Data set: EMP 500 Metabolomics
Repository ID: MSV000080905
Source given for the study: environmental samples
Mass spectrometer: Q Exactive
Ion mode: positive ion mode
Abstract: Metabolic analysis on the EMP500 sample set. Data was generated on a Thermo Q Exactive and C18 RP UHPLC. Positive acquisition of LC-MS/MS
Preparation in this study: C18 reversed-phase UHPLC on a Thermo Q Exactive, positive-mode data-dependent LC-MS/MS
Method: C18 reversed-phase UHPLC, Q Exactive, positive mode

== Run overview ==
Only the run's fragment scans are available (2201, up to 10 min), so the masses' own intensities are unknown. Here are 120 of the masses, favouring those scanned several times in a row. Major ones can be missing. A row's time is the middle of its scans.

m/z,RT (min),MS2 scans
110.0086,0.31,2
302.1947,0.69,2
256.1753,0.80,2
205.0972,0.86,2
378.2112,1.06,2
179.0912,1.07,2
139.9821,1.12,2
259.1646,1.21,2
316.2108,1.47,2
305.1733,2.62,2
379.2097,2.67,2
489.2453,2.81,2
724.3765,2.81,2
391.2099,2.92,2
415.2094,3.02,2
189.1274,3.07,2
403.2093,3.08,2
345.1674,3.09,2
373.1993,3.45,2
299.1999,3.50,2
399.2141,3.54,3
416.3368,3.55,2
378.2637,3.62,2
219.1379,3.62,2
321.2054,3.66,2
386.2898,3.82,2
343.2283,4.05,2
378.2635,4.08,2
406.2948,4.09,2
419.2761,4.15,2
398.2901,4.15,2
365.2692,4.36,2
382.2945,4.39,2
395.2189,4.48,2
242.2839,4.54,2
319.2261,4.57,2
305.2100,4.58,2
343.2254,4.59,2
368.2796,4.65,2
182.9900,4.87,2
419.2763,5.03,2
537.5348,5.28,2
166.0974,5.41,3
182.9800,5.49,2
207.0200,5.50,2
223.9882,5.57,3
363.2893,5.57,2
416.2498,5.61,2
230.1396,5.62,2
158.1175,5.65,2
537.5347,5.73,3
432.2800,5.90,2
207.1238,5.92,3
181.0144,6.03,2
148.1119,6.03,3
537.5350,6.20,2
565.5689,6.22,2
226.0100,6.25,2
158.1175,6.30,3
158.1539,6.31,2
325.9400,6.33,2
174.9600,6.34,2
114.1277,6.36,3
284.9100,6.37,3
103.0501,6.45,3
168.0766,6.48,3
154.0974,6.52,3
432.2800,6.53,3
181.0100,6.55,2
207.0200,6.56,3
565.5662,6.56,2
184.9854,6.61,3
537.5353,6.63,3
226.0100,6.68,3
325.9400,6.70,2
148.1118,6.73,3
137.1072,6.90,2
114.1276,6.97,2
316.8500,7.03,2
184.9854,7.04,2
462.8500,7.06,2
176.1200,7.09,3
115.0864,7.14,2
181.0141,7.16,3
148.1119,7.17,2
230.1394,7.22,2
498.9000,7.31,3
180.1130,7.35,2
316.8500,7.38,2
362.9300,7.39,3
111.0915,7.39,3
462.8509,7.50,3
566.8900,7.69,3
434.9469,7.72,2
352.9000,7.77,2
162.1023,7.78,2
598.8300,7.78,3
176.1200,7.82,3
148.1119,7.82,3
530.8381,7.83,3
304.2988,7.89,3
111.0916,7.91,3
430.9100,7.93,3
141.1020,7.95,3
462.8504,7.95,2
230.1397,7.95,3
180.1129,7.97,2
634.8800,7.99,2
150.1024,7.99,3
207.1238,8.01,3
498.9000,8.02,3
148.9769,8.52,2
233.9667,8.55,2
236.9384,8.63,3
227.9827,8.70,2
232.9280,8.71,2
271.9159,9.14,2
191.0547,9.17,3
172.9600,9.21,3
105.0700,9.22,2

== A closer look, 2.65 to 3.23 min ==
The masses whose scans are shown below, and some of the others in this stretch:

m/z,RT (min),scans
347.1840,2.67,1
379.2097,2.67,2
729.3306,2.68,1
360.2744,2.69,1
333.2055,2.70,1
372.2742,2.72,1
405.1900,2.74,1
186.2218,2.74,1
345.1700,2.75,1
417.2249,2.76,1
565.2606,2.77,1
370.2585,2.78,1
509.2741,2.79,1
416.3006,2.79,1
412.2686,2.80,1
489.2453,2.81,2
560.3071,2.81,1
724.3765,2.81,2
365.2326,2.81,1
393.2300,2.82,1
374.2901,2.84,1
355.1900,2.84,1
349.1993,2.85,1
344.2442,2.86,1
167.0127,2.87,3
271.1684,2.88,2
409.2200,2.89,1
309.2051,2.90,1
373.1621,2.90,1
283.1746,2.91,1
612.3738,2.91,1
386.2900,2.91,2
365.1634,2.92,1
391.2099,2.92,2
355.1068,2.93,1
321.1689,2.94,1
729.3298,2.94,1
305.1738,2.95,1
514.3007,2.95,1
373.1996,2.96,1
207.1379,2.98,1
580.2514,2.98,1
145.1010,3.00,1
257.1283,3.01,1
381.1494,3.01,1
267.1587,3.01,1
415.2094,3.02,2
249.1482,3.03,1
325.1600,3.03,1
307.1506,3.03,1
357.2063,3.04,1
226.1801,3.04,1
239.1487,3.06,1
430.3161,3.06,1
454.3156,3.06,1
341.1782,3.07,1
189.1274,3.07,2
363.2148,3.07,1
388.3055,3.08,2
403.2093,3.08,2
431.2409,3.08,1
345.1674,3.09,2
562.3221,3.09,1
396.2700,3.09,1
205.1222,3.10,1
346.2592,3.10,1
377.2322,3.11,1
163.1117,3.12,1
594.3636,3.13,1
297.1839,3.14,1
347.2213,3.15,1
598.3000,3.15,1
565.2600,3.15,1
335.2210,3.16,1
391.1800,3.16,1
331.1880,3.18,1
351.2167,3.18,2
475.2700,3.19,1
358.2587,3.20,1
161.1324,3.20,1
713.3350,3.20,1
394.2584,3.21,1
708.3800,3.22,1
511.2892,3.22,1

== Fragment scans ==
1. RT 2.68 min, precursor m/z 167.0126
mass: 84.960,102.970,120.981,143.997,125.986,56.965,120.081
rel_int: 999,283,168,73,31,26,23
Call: Likely inorganic or metal-containing ion. Estimated probability 0.80.

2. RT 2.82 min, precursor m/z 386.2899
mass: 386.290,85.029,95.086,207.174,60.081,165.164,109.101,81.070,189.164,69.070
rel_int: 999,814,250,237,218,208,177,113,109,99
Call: Lipid: CAR 14:1;O (C21H39NO5, [M+H]+).
Annotated peaks:
- 386.290 C21H40NO5+ (precursor)
- 207.174 C14H23O+
- 189.164 C14H21+
- 165.164 C12H21+
- 109.101 C8H13+
- 95.086 C7H11+
- 85.029 C4H5O2+
- 81.070 C6H9+
- 69.070 C5H9+
- 60.081 C3H10N+

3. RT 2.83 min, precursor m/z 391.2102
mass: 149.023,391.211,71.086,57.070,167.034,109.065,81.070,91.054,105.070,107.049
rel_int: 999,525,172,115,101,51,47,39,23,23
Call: Best ion formula, uncertain: C20H32NaO6+. Estimated probability 0.67.
Annotated peaks:
- 391.211 C20H32NaO6+ (precursor)
- 167.034 C8H7O4+
- 149.023 C8H5O3+
- 109.065 C7H9O+
- 81.070 C6H9+
- 71.086 C5H11+
- 57.070 C4H9+

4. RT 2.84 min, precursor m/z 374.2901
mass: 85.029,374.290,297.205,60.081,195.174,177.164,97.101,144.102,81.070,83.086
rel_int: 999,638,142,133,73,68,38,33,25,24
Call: Lipid: CAR 13:0;O (C20H39NO5, [M+H]+).
Annotated peaks:
- 374.290 C20H40NO5+ (precursor)
- 297.205 C17H29O4+
- 195.174 C13H23O+
- 177.164 C13H21+
- 85.029 C4H5O2+
- 60.081 C3H10N+

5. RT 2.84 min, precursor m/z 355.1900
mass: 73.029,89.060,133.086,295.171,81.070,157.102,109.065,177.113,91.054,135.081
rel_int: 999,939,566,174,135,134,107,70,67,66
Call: The ion is C22H27O4+. Estimated probability 0.93.
Annotated peaks:
- 157.102 C12H13+
- 135.081 C9H11O+
- 109.065 C7H9O+
- 91.054 C7H7+
- 81.070 C6H9+
- 73.029 C3H5O2+

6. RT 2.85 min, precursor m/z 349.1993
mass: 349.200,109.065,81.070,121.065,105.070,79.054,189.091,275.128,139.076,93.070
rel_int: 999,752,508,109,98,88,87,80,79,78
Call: The ion is C20H29O5+. Estimated probability 1.00.
Ranked candidates for C20H28O5 [M+H]+:
- C1=CC2OC3CCC4OC5C=CCOC5CCC4OC3CCC2OC1: 0.06
- none of these: 0.94
Annotated peaks:
- 349.200 C20H29O5+ (precursor)
- 275.128 C16H19O4+
- 189.091 C12H13O2+
- 139.076 C8H11O2+
- 121.065 C8H9O+
- 109.065 C7H9O+
- 105.070 C8H9+
- 93.070 C7H9+
- 81.070 C6H9+
- 79.054 C6H7+

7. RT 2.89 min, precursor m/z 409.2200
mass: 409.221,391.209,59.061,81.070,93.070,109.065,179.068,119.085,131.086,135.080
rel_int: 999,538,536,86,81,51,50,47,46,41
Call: Mass differences fit H2O to 391.209. By mass alone: 135.080 C9H11O+, 131.086 C10H11+, 119.085 C9H11+, 109.065 C7H9O+, 93.070 C7H9+, 81.070 C6H9+, 59.061 C2H7N2+. Candidate ion formulas, none certain: C21H28F3N4O+, score 0.31. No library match.

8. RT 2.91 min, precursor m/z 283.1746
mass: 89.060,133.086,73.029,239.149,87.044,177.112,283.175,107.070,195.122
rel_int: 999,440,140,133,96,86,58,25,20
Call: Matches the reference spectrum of Hexaethylene glycol. Formula C12H26O7, ion [M+H]+, structure OCCOCCOCCOCCOCCOCCO. Belongs to Organic oxygen compounds > Organooxygen compounds.
Annotated peaks:
- 283.175 C12H27O7+ (precursor)
- 239.149 C10H23O6+
- 195.122 C8H19O5+ (piece *OCCOCCOCCOCCO)
- 177.112 C8H17O4+ (piece *CCOCCOCCOCCO)
- 133.086 C6H13O3+ (piece *CCOCCOCCO)
- 89.060 C4H9O2+ (piece *CCOCCO)
- 87.044 C4H7O2+

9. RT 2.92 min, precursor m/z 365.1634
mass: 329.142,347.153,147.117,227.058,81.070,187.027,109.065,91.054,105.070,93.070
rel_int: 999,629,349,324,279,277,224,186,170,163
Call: Mass differences fit H2O to 347.153, 2 H2O to 329.142. By mass alone: 147.117 C11H15+, 109.065 C7H9O+, 105.070 C8H9+, 93.070 C7H9+, 91.054 C7H7+, 81.070 C6H9+. Candidate ion formulas, none certain: C16H29O7S+, score 0.10. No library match.

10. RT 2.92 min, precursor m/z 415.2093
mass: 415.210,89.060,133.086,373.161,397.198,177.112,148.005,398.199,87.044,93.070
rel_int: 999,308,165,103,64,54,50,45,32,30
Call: Best ion formula, uncertain: C22H32NaO6+. This scan alone may not settle the call. Estimated probability 0.75.
Annotated peaks:
- 415.210 C22H32NaO6+ (precursor)
- 397.198 C22H30NaO5+
- 373.161 C19H26NaO6+
- 93.070 C7H9+
- 87.044 C4H7O2+

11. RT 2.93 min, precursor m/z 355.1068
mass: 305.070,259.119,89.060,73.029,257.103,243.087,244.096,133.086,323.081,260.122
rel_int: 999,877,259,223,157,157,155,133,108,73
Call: C14H19N4O5S+; most likely C14H18N4O5S as [M+H]+. No structure assigned. Estimated probability 0.94.
Annotated peaks:
- 323.081 C13H15N4O4S+
- 305.070 C13H13N4O3S+
- 259.119 C13H15N4O2+
- 257.103 C13H13N4O2+
- 244.096 C12H12N4O2+•
- 243.087 C12H11N4O2+
- 133.086 C6H13O3+
- 89.060 C4H9O2+
- 73.029 C3H5O2+

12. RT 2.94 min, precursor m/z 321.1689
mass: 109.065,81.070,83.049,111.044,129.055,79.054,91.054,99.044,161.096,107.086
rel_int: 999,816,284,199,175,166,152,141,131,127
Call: C18H25O5+; most likely C18H24O5 as [M+H]+. No structure assigned. Estimated probability 0.82.
Annotated peaks:
- 161.096 C11H13O+
- 129.055 C6H9O3+
- 111.044 C6H7O2+
- 109.065 C7H9O+
- 107.086 C8H11+
- 99.044 C5H7O2+
- 91.054 C7H7+
- 83.049 C5H7O+
- 81.070 C6H9+
- 79.054 C6H7+

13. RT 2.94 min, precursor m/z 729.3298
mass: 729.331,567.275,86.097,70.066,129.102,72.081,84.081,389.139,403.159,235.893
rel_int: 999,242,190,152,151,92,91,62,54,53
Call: By mass alone: 129.102 C6H13N2O+, 86.097 C5H12N+, 84.081 C5H10N+, 72.081 C4H10N+, 70.066 C4H8N+. No confident formula. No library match.

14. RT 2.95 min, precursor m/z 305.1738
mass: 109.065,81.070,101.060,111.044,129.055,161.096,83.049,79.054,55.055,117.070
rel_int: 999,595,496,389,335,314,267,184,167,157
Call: The ion is C18H25O4+. Estimated probability 0.99.
Annotated peaks:
- 161.096 C11H13O+
- 129.055 C6H9O3+
- 117.070 C9H9+
- 111.044 C6H7O2+
- 109.065 C7H9O+
- 101.060 C5H9O2+
- 83.049 C5H7O+
- 81.070 C6H9+
- 79.054 C6H7+
- 55.055 C4H7+

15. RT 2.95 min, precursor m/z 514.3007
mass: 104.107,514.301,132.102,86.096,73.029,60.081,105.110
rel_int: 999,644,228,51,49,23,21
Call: Best ion formula, uncertain: C26H44NO9+. This ion alone may not settle the call. Estimated probability 0.87.
Annotated peaks:
- 514.301 C26H44NO9+ (precursor)
- 132.102 C6H14NO2+
- 104.107 C5H14NO+
- 86.096 C5H12N+
- 73.029 C3H5O2+

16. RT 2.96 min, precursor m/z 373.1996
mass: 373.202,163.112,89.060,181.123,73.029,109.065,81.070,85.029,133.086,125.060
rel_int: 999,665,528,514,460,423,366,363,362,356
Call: Best ion formula, uncertain: C22H29O5+. Estimated probability 0.86. Class: Fatty Acyls.
Annotated peaks:
- 373.202 C22H29O5+ (precursor)
- 181.123 C11H17O2+
- 163.112 C11H15O+
- 125.060 C7H9O2+
- 109.065 C7H9O+
- 85.029 C4H5O2+
- 81.070 C6H9+
- 73.029 C3H5O2+

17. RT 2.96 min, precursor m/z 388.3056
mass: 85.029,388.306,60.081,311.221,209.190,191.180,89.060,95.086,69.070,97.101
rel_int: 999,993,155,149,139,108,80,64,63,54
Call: acylcarnitine; CAR 14:0;O; C21H41NO5; [M+H]+. The places of the oxygens and of any double bond are not determined.
Annotated peaks:
- 388.306 C21H42NO5+ (precursor)
- 311.221 C18H31O4+
- 209.190 C14H25O+
- 191.180 C14H23+
- 97.101 C7H13+
- 95.086 C7H11+
- 85.029 C4H5O2+
- 69.070 C5H9+
- 60.081 C3H10N+

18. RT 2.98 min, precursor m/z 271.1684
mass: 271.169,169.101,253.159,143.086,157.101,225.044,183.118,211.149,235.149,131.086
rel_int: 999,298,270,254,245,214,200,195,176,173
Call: The ion is C18H23O2+. Estimated probability 1.00.
Annotated peaks:
- 271.169 C18H23O2+ (precursor)
- 253.159 C18H21O+
- 235.149 C18H19+
- 211.149 C16H19+
- 183.118 C14H15+
- 169.101 C13H13+
- 157.101 C12H13+
- 143.086 C11H11+
- 131.086 C10H11+

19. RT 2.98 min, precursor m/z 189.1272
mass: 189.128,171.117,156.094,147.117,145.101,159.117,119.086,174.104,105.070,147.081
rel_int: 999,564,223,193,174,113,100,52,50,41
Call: The ion is C13H17O+. Estimated probability 1.00.
Annotated peaks:
- 189.128 C13H17O+ (precursor)
- 171.117 C13H15+
- 159.117 C12H15+
- 156.094 C12H12+•
- 147.117 C11H15+
- 147.081 C10H11O+
- 145.101 C11H13+
- 119.086 C9H11+
- 105.070 C8H9+

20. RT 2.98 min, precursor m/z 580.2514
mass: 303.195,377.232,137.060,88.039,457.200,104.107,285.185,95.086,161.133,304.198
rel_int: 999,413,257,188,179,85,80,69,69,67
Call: Best ion formula, uncertain: C25H43NO12P+. Estimated probability 0.59.
Annotated peaks:
- 457.200 C22H34O8P+
- 377.232 C22H33O5+
- 303.195 C19H27O3+
- 285.185 C19H25O2+
- 161.133 C12H17+
- 137.060 C8H9O2+
- 104.107 C5H14NO+
- 95.086 C7H11+
- 88.039 C3H6NO2+

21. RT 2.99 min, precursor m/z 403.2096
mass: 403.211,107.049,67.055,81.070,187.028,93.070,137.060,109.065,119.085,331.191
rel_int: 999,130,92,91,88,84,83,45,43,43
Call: Best ion formula, uncertain: C21H32NaO6+. Estimated probability 0.81.
Annotated peaks:
- 403.211 C21H32NaO6+ (precursor)
- 331.191 C20H27O4+
- 137.060 C8H9O2+
- 119.085 C9H11+
- 109.065 C7H9O+
- 107.049 C7H7O+
- 93.070 C7H9+
- 81.070 C6H9+
- 67.055 C5H7+

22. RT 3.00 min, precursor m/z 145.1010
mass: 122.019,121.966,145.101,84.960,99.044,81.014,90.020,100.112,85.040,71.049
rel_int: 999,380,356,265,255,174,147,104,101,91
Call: Best ion formula, uncertain: C11H13+. This scan alone may not settle the call. Some main peaks are unassigned, so the spectrum may be mixed.

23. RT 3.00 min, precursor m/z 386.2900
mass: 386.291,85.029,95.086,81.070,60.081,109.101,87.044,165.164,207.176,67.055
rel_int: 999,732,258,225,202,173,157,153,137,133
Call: acylcarnitine; CAR 14:1;O; C21H39NO5; [M+H]+.
Annotated peaks:
- 386.291 C21H40NO5+ (precursor)
- 165.164 C12H21+
- 109.101 C8H13+
- 95.086 C7H11+
- 87.044 C4H7O2+
- 85.029 C4H5O2+
- 81.070 C6H9+
- 67.055 C5H7+
- 60.081 C3H10N+

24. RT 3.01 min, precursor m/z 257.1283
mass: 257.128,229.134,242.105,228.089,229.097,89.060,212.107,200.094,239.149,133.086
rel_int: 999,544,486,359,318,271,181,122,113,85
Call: The ion is C15H17N2O2+. Estimated probability 1.00.
Annotated peaks:
- 257.128 C15H17N2O2+ (precursor)
- 242.105 C14H14N2O2+•
- 229.134 C14H17N2O+
- 229.097 C13H13N2O2+
- 228.089 C13H12N2O2+•
- 212.107 C14H14NO+
- 200.094 C12H12N2O+•

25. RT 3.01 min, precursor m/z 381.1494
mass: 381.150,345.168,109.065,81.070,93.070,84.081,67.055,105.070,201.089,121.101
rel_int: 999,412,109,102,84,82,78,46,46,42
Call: Best ion formula, uncertain: C20H27Cl2N2O+. Estimated probability 0.58.
Ranked candidates for C20H26Cl2N2O [M+H]+:
- O=C(NCC12CC3CC(CC(C3)C1)C2)c1cc(NCCCl)ccc1Cl: 0.21
- none of these: 0.79
Annotated peaks:
- 381.150 C20H27Cl2N2O+ (precursor)
- 121.101 C9H13+
- 109.065 C7H9O+
- 105.070 C8H9+
- 93.070 C7H9+
- 84.081 C5H10N+
- 81.070 C6H9+
- 67.055 C5H7+

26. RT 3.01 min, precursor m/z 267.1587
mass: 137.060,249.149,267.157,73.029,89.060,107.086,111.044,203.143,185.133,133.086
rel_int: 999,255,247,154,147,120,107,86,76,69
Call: The ion is C15H23O4+. Estimated probability 1.00.
Annotated peaks:
- 267.157 C15H23O4+ (precursor)
- 249.149 C15H21O3+
- 203.143 C14H19O+
- 185.133 C14H17+
- 137.060 C8H9O2+
- 111.044 C6H7O2+
- 107.086 C8H11+
- 73.029 C3H5O2+

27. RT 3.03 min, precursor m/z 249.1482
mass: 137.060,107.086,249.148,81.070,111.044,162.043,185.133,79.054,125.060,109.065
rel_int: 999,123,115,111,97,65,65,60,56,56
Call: The ion is C15H21O3+. Estimated probability 1.00.
Annotated peaks:
- 249.148 C15H21O3+ (precursor)
- 185.133 C14H17+
- 137.060 C8H9O2+
- 125.060 C7H9O2+
- 111.044 C6H7O2+
- 109.065 C7H9O+
- 107.086 C8H11+
- 81.070 C6H9+
- 79.054 C6H7+

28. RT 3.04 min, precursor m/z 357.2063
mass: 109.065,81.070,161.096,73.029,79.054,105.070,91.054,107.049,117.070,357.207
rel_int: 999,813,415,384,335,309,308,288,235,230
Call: The ion is C22H29O4+. Estimated probability 0.94.
Annotated peaks:
- 357.207 C22H29O4+ (precursor)
- 161.096 C11H13O+
- 117.070 C9H9+
- 109.065 C7H9O+
- 107.049 C7H7O+
- 105.070 C8H9+
- 91.054 C7H7+
- 81.070 C6H9+
- 79.054 C6H7+
- 73.029 C3H5O2+

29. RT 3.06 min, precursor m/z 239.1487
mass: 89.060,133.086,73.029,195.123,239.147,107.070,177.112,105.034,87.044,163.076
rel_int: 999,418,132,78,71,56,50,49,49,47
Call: The ion is C10H23O6+. Estimated probability 1.00. Class: Organooxygen compounds.
Annotated peaks:
- 239.147 C10H23O6+ (precursor)
- 195.123 C8H19O5+
- 177.112 C8H17O4+
- 133.086 C6H13O3+
- 107.070 C4H11O3+
- 105.034 C7H5O+
- 89.060 C4H9O2+
- 87.044 C4H7O2+
- 73.029 C3H5O2+

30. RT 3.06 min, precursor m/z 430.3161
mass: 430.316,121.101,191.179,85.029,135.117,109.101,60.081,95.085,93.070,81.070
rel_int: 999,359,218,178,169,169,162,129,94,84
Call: acylcarnitine; CAR 16:1;O2; C23H43NO6; [M+H]+.
Annotated peaks:
- 430.316 C23H44NO6+ (precursor)
- 191.179 C14H23+
- 135.117 C10H15+
- 121.101 C9H13+
- 109.101 C8H13+
- 95.085 C7H11+
- 93.070 C7H9+
- 85.029 C4H5O2+
- 81.070 C6H9+
- 60.081 C3H10N+

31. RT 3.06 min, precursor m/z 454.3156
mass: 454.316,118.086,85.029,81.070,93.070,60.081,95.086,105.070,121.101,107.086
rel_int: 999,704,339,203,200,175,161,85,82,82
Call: acylcarnitine; CAR 18:3;O2; C25H43NO6; [M+H]+.
Annotated peaks:
- 454.316 C25H44NO6+ (precursor)
- 121.101 C9H13+
- 118.086 C5H12NO2+
- 107.086 C8H11+
- 105.070 C8H9+
- 95.086 C7H11+
- 93.070 C7H9+
- 85.029 C4H5O2+
- 81.070 C6H9+
- 60.081 C3H10N+

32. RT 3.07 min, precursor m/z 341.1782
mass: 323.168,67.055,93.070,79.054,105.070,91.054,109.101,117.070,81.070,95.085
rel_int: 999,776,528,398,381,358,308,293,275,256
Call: Best ion formula, uncertain: C18H29O4S+. Estimated probability 0.53.
Annotated peaks:
- 323.168 C18H27O3S+
- 117.070 C9H9+
- 109.101 C8H13+
- 105.070 C8H9+
- 95.085 C7H11+
- 93.070 C7H9+
- 91.054 C7H7+
- 81.070 C6H9+
- 79.054 C6H7+
- 67.055 C5H7+

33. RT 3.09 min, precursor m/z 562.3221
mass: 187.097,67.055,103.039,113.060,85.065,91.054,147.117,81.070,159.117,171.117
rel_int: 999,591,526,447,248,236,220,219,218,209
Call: C27H48NO11+; most likely C27H44O11 as [M+NH4]+. No structure assigned. Estimated probability 0.93.
Annotated peaks:
- 187.097 C9H15O4+
- 171.117 C13H15+
- 159.117 C12H15+
- 147.117 C11H15+
- 113.060 C6H9O2+
- 103.039 C4H7O3+
- 91.054 C7H7+
- 85.065 C5H9O+
- 81.070 C6H9+
- 67.055 C5H7+

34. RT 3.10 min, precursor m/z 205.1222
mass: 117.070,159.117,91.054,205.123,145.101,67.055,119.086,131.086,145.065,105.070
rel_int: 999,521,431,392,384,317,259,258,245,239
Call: The ion is C13H17O2+. Estimated probability 1.00.
Annotated peaks:
- 205.123 C13H17O2+ (precursor)
- 159.117 C12H15+
- 145.101 C11H13+
- 145.065 C10H9O+
- 131.086 C10H11+
- 119.086 C9H11+
- 117.070 C9H9+
- 105.070 C8H9+
- 91.054 C7H7+
- 67.055 C5H7+

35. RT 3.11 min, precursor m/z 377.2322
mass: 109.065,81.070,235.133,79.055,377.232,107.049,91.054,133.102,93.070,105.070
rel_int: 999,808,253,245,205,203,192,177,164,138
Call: The ion is C22H33O5+. Estimated probability 0.99.
Annotated peaks:
- 377.232 C22H33O5+ (precursor)
- 235.133 C14H19O3+
- 133.102 C10H13+
- 109.065 C7H9O+
- 107.049 C7H7O+
- 105.070 C8H9+
- 93.070 C7H9+
- 91.054 C7H7+
- 81.070 C6H9+
- 79.055 C6H7+

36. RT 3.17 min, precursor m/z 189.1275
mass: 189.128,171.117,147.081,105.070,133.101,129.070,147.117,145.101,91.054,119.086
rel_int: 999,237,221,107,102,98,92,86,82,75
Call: The ion is C13H17O+. Estimated probability 1.00.
Annotated peaks:
- 189.128 C13H17O+ (precursor)
- 171.117 C13H15+
- 147.117 C11H15+
- 147.081 C10H11O+
- 145.101 C11H13+
- 133.101 C10H13+
- 129.070 C10H9+
- 119.086 C9H11+
- 105.070 C8H9+
- 91.054 C7H7+

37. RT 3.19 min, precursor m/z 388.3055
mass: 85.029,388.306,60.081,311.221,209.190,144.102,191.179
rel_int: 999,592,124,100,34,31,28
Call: Fragments are those of a acylcarnitine. Mass fits CAR 14:0;O, C21H41NO5, as [M+H]+. The places of the oxygens and of any double bond are not determined.
Annotated peaks:
- 388.306 C21H42NO5+ (precursor)
- 311.221 C18H31O4+
- 85.029 C4H5O2+
- 60.081 C3H10N+

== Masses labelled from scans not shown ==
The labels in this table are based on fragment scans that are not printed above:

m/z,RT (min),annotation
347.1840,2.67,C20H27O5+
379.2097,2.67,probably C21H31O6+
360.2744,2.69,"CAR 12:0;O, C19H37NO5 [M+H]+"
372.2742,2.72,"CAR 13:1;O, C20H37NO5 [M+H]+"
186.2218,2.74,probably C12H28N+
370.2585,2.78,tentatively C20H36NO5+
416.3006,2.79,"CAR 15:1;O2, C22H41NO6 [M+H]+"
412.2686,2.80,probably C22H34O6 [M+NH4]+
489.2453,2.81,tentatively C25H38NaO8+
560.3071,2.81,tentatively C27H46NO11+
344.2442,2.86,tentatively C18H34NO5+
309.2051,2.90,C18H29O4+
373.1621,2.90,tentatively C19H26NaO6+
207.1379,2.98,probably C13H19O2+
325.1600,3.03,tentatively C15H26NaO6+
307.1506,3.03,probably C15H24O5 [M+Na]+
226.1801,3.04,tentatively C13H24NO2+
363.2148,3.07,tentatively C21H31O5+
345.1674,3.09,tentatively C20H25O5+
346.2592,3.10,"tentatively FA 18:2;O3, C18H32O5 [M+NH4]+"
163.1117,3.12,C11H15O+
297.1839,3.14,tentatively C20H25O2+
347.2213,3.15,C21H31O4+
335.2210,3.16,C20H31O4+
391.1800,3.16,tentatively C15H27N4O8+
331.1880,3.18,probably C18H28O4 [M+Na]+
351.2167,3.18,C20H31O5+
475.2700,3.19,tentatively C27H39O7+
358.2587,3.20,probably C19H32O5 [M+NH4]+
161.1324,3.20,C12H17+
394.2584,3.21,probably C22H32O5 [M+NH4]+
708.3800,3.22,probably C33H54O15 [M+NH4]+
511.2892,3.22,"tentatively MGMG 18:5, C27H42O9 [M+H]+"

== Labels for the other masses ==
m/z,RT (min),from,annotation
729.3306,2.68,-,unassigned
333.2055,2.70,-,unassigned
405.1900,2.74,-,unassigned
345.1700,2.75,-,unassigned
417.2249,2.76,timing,probably [M+Na]+ of the molecule that gives 412.2686 (C22H34O6)
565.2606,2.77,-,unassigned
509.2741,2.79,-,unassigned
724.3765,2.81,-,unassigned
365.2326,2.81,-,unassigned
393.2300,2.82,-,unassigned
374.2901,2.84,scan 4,"CAR 13:0;O, C20H39NO5 [M+H]+"
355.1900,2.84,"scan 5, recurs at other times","C22H27O4+ (perhaps background, or a peak's tail)"
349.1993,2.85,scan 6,C20H29O5+
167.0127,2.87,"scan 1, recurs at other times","probably an inorganic or metal-containing ion (perhaps background, or a peak's tail)"
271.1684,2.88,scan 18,C18H23O2+
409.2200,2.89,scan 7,unassigned
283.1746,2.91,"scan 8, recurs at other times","putatively Hexaethylene glycol, C12H26O7 [M+H]+, usually a lab contaminant (perhaps background, or a peak's tail)"
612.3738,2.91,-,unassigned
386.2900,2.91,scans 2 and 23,"CAR 14:1;O, C21H39NO5 [M+H]+"
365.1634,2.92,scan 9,unassigned
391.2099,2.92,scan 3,tentatively C20H32NaO6+
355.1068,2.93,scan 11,probably C14H18N4O5S [M+H]+
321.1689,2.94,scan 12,probably C18H24O5 [M+H]+
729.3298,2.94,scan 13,unassigned
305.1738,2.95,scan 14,C18H25O4+
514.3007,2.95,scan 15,tentatively C26H44NO9+
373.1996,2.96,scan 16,tentatively C22H29O5+
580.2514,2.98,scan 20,tentatively C25H43NO12P+
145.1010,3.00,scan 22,tentatively C11H13+ (the spectrum may be mixed)
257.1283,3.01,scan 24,C15H17N2O2+
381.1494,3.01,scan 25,tentatively C20H27Cl2N2O+
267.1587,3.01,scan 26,C15H23O4+
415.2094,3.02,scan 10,tentatively C22H32NaO6+
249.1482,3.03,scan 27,C15H21O3+
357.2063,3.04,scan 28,C22H29O4+
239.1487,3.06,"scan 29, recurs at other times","C10H23O6+ (perhaps background, or a peak's tail)"
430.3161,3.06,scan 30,"CAR 16:1;O2, C23H43NO6 [M+H]+"
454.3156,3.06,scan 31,"CAR 18:3;O2, C25H43NO6 [M+H]+"
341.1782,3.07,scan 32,tentatively C18H29O4S+
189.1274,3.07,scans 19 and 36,C13H17O+
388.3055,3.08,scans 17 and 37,"CAR 14:0;O, C21H41NO5 [M+H]+"
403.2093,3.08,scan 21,tentatively C21H32NaO6+
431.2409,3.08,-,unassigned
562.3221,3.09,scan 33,probably C27H44O11 [M+NH4]+
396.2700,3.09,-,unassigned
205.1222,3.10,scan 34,C13H17O2+
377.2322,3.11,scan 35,C22H33O5+
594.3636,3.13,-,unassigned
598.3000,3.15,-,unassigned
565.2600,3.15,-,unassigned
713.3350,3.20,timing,probably [M+Na]+ of the molecule that gives 708.3800 (C33H54O15)

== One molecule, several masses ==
- At 2.80 min, 2 masses probably come from one molecule, C22H34O6: 412.2686 [M+NH4]+ and 417.2249 [M+Na]+.
- At 3.22 min, 2 masses probably come from one molecule, C33H54O15: 708.3800 [M+NH4]+ and 713.3350 [M+Na]+.